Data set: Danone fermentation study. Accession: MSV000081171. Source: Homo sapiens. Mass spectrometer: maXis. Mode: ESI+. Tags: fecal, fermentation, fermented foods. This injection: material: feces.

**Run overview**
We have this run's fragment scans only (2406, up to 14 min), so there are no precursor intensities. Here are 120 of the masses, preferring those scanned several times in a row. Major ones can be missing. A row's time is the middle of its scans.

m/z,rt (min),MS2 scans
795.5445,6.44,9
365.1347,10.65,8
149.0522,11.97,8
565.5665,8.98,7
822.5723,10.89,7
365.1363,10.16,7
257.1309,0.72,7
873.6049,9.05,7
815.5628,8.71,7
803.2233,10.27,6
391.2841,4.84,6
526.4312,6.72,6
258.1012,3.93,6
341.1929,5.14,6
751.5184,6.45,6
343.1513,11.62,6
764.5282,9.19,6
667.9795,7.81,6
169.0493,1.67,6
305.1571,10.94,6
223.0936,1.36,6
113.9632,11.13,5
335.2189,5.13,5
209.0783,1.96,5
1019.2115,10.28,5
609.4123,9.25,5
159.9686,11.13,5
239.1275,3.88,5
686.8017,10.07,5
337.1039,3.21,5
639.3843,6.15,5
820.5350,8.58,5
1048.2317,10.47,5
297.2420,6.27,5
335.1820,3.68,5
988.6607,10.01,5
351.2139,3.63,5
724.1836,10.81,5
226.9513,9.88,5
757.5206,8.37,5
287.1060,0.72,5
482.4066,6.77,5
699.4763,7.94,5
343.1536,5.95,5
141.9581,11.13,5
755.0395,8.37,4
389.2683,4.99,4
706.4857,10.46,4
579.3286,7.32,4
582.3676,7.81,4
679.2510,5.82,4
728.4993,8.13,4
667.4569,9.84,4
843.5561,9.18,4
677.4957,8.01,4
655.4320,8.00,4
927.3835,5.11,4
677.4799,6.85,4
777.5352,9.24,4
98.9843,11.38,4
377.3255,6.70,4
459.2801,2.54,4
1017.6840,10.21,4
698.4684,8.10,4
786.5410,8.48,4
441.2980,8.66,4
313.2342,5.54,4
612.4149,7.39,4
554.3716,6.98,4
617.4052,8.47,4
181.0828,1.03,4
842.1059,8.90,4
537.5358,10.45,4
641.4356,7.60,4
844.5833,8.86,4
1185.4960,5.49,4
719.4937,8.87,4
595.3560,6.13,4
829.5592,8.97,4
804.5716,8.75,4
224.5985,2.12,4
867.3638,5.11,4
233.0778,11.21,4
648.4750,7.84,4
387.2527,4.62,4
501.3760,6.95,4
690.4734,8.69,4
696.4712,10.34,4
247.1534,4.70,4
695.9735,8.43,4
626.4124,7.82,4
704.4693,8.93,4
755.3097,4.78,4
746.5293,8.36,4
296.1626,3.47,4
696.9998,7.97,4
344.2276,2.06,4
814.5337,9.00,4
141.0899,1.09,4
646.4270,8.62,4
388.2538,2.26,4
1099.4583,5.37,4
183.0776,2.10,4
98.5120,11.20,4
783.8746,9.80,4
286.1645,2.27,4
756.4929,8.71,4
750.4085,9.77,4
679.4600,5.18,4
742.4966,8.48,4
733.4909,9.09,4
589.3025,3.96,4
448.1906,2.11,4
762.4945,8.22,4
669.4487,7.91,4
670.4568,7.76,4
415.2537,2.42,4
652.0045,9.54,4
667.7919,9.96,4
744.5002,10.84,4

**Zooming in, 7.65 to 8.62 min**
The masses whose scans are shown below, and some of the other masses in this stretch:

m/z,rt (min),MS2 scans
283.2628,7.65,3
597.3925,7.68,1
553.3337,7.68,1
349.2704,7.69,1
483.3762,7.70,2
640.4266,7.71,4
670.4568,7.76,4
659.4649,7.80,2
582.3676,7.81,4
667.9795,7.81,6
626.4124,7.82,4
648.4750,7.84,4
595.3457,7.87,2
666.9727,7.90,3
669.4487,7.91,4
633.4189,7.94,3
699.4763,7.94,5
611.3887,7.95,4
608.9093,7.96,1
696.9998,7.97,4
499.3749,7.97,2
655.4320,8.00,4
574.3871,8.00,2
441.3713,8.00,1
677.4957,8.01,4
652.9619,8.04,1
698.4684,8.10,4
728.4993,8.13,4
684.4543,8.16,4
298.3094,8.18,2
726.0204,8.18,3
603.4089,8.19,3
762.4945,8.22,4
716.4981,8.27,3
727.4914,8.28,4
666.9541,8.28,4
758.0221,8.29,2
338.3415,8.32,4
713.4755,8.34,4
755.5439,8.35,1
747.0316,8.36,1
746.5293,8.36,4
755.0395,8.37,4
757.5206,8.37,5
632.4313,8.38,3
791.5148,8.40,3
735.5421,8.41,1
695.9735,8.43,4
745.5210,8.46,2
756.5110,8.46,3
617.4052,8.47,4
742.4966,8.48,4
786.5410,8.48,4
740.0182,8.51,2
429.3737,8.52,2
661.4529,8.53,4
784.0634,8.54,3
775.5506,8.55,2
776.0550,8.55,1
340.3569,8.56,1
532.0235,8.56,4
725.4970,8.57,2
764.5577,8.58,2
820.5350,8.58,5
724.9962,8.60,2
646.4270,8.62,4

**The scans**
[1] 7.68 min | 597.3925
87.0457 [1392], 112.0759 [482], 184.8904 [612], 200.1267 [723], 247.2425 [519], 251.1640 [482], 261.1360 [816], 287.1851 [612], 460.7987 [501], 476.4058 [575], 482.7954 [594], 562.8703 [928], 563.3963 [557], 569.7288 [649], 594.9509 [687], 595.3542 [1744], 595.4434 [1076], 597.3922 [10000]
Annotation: Ion formula probably C40H53O4+. This scan alone may not settle the call.

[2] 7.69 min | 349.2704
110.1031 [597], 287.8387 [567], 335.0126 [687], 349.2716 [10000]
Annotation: Ion formula probably C20H38NaO3+. Another ion of the same compound would help confirm this.

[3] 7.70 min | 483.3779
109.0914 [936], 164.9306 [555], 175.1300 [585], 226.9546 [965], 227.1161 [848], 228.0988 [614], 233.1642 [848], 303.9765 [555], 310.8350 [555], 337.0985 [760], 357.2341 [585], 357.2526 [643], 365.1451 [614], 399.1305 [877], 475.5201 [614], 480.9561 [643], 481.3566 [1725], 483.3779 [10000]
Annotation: Ion formula probably C30H52NaO3+. This scan alone may not settle the call.

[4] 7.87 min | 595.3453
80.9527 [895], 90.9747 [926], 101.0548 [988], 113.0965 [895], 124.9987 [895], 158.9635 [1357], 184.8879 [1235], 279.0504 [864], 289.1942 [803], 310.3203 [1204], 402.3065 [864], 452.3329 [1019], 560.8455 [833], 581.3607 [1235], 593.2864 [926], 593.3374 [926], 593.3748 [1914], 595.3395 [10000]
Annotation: Ion formula probably C30H52NaO10+. Another ion of the same compound would help confirm this.

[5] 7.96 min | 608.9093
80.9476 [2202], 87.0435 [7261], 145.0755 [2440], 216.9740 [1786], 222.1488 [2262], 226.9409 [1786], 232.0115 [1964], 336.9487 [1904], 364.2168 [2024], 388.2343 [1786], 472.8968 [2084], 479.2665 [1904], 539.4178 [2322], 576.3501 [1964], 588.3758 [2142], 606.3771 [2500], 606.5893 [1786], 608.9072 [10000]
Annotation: Low-mass fragments fit 145.0755 C9H9N2+, 87.0435 C4H7O2+. No formula scored well. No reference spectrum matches.

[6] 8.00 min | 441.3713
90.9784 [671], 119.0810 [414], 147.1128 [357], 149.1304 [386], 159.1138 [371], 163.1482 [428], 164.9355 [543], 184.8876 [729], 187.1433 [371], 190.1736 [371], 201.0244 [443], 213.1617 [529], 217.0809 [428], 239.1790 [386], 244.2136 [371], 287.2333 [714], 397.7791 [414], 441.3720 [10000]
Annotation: Ion formula probably C30H49O2+. This scan alone may not settle the call.

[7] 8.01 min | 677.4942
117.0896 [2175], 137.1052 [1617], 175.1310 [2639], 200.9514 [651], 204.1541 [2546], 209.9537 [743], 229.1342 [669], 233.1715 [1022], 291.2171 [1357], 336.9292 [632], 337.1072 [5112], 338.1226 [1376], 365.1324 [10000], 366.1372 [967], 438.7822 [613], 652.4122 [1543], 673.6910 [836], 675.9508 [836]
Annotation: Ion formula probably C40H69O8+. This scan alone may not settle the call.

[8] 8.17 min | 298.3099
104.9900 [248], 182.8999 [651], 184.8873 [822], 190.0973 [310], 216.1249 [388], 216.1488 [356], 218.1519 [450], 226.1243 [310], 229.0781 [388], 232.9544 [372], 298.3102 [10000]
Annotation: Ion formula probably C19H40NO+.

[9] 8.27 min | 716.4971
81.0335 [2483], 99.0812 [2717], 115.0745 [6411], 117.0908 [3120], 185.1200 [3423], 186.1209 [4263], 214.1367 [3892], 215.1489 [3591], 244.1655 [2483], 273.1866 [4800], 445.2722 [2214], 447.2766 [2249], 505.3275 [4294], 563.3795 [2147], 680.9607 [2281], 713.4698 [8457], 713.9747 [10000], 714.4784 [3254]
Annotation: Low-mass fragments fit 117.0908 C6H13O2+, 81.0335 C5H5O+. No formula scored well. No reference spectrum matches.

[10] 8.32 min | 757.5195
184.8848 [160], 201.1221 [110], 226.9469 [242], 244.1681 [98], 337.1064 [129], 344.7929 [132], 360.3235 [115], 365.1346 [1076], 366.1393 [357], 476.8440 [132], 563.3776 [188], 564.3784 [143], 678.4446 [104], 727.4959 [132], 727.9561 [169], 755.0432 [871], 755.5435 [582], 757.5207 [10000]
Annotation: Ion formula probably C41H75NO9P+. The selected precursor is its M+1 isotope peak.

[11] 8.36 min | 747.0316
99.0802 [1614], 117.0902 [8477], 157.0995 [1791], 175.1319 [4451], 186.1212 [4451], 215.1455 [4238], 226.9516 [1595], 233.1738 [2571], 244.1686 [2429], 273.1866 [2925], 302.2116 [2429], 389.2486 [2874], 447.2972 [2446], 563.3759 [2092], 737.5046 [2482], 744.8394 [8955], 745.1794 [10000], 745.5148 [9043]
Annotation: Low-mass fragments fit 99.0802 C6H11O+. No formula scored well. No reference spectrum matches.

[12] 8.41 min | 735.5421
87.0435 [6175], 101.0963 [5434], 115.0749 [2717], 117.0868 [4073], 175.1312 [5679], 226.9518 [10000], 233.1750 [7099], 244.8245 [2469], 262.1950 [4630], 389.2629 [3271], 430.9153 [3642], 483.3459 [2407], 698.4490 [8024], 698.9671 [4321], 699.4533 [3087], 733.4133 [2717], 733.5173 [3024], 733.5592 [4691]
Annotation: Low-mass fragments fit 115.0749 C6H11O2+, 101.0963 C6H13O+, 87.0435 C4H7O2+. No formula scored well. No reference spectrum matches.

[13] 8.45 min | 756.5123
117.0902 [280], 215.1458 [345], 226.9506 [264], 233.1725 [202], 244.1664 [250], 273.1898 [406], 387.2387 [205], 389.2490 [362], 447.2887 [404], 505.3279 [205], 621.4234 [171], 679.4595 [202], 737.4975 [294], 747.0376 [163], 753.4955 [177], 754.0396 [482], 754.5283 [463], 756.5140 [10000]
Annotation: Ion formula probably C41H75NO9P+. This scan alone may not settle the call.

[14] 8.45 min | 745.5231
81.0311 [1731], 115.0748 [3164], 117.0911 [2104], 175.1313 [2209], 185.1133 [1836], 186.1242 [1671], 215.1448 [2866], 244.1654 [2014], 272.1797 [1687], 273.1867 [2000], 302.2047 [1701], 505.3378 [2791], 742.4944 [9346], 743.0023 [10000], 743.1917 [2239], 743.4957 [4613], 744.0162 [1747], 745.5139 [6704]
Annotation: Low-mass fragments fit 117.0911 C6H13O2+, 115.0748 C6H11O2+. No formula scored well. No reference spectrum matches.

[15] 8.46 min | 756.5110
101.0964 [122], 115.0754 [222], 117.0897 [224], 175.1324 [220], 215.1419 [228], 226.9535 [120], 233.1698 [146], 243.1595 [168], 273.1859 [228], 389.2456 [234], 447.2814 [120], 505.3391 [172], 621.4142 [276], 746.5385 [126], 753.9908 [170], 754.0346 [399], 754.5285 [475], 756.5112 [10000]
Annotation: Low-mass fragments fit 115.0754 C6H11O2+, 101.0964 C6H13O+. No formula scored well. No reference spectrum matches.

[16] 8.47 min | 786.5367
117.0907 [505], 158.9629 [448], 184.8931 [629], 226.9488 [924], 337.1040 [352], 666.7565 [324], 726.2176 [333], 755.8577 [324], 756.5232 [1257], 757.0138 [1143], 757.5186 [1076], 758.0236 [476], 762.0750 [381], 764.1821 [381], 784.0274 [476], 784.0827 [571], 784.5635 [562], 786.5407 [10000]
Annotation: Ion formula probably C44H78NNaO7P+. Another ion of the same compound would help confirm this.

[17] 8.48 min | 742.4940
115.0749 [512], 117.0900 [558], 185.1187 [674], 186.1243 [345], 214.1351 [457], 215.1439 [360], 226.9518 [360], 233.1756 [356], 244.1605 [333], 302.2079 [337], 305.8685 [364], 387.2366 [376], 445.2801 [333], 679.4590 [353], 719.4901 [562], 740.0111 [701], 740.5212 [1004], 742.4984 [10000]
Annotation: Low-mass fragments fit 115.0749 C6H11O2+. No formula scored well. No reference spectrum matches.

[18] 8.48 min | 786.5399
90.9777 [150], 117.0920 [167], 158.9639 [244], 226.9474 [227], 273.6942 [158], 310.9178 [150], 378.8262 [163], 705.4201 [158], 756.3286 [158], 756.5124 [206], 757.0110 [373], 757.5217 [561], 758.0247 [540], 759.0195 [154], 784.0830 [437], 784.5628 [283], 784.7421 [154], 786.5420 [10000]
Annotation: Ion formula probably C46H77NO7P+. This scan alone may not settle the call.

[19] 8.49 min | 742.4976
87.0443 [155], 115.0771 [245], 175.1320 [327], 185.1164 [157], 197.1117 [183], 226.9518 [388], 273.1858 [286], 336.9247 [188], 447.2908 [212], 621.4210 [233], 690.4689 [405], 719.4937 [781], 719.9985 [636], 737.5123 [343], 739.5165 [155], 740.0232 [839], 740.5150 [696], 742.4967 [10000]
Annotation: Low-mass fragments fit 87.0443 C4H7O2+. No formula scored well. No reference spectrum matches.

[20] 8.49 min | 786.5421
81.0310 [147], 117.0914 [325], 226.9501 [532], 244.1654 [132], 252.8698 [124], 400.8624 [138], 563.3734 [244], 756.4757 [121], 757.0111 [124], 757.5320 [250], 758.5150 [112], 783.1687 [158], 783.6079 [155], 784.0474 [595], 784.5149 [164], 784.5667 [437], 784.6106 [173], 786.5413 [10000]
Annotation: Ion formula probably C46H77NO7P+. This scan alone may not settle the call.

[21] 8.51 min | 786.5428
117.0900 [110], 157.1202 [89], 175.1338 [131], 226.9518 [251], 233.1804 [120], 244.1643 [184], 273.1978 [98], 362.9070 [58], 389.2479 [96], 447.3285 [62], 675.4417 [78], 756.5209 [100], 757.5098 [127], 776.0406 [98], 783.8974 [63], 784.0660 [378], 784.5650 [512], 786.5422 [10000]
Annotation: Ion formula probably C46H77NO7P+. This scan alone may not settle the call.

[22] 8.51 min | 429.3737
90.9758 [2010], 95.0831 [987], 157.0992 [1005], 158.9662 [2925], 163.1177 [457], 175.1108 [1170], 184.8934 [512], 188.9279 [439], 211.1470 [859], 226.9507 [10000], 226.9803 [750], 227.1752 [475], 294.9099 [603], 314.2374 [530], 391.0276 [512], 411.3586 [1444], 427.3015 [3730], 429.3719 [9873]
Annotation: The ion is C29H49O2+. This scan alone may not settle the call. Some main peaks are unassigned, so the spectrum may be mixed.

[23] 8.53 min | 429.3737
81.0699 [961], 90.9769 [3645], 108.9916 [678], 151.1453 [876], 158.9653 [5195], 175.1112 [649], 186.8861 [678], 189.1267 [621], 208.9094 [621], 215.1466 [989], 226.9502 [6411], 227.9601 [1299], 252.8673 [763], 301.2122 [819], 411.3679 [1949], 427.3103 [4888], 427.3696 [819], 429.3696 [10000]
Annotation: The ion is C29H49O2+. This scan alone may not settle the call. Some main peaks are unassigned, so the spectrum may be mixed.

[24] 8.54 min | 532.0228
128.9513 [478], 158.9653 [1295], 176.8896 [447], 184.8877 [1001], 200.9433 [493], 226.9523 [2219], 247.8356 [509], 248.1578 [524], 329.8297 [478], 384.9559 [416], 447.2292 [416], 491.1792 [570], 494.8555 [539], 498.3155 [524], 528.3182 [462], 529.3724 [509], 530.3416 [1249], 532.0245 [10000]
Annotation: Reads as inorganic or metal-containing ion.

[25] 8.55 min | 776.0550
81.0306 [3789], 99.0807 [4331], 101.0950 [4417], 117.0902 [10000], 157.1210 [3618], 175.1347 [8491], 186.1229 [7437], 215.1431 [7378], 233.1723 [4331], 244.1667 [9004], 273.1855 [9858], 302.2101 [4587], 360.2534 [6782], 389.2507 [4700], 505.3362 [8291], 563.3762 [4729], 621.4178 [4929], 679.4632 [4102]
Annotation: Low-mass fragments fit 99.0807 C6H11O+. No formula scored well. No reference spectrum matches.

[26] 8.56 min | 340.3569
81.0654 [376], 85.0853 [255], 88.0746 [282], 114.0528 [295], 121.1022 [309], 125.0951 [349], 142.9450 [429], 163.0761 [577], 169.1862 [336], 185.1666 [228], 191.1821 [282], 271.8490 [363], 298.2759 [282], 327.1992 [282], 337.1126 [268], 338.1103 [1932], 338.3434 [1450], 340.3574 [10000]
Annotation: The ion is C22H46NO+. This scan alone may not settle the call.

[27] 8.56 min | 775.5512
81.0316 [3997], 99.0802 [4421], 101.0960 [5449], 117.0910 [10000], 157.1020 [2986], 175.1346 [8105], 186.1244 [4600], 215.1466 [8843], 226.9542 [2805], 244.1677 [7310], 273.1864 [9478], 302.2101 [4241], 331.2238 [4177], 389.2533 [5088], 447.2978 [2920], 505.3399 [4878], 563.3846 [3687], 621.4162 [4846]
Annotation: Low-mass fragments fit 117.0910 C6H13O2+, 101.0960 C6H13O+, 99.0802 C6H11O+. No formula scored well. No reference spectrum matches.

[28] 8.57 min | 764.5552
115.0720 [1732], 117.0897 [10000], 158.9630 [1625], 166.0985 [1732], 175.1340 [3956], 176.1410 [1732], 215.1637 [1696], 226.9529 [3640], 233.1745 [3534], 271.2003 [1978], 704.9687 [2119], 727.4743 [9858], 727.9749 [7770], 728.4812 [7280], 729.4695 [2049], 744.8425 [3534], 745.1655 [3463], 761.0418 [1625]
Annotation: Ion formula probably C44H79NO7P+. This scan alone may not settle the call. Some main peaks are unassigned, so the spectrum may be mixed.

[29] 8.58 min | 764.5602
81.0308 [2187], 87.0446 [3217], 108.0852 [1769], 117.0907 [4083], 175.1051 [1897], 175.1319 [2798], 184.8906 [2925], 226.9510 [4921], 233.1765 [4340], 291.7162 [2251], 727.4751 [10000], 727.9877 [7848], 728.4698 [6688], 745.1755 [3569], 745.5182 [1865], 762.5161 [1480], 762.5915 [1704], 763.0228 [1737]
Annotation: Ion formula probably C44H79NO7P+. This scan alone may not settle the call.

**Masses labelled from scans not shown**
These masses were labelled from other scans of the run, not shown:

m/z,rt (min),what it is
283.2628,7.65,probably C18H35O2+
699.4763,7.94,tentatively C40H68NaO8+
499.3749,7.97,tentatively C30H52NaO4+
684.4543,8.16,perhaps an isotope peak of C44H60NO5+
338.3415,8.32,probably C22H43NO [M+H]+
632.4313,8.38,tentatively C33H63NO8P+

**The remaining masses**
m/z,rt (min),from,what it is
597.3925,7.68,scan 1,tentatively C40H53O4+
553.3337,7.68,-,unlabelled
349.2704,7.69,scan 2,tentatively C20H38NaO3+
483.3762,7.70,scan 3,tentatively C30H52NaO3+
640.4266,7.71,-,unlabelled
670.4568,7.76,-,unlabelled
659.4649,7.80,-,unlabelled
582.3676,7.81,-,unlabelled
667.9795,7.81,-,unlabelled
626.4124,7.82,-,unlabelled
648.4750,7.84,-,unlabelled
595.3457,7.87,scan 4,tentatively C30H52NaO10+
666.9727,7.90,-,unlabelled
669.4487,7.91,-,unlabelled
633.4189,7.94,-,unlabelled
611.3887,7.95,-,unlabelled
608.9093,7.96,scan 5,unlabelled
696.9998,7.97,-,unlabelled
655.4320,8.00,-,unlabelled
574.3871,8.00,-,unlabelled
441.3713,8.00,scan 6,tentatively C30H49O2+
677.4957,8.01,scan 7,tentatively C40H69O8+
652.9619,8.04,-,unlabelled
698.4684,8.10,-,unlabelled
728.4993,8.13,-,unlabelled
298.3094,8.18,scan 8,tentatively C19H40NO+
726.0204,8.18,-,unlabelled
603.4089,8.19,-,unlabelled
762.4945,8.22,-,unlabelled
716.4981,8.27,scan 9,unlabelled
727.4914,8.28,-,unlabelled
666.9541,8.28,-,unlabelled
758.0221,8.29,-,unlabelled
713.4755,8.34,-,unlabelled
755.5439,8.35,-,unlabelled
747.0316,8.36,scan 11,unlabelled
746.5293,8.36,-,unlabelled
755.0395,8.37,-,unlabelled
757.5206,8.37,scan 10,perhaps an isotope peak of C41H75NO9P+
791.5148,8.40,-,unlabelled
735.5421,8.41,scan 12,unlabelled
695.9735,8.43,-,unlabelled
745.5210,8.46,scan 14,unlabelled
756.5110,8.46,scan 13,tentatively C41H75NO9P+
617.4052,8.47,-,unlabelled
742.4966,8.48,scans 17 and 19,unlabelled
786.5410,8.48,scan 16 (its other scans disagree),tentatively C44H78NNaO7P+
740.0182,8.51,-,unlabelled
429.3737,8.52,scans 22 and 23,probably C29H49O2+ (the spectrum may be mixed)
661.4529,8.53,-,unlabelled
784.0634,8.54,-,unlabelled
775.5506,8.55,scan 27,unlabelled
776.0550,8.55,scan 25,unlabelled
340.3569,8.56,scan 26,probably C22H46NO+
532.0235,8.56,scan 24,probably an inorganic or metal-containing ion
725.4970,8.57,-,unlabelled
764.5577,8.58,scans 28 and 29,tentatively C44H79NO7P+ (the spectrum may be mixed)
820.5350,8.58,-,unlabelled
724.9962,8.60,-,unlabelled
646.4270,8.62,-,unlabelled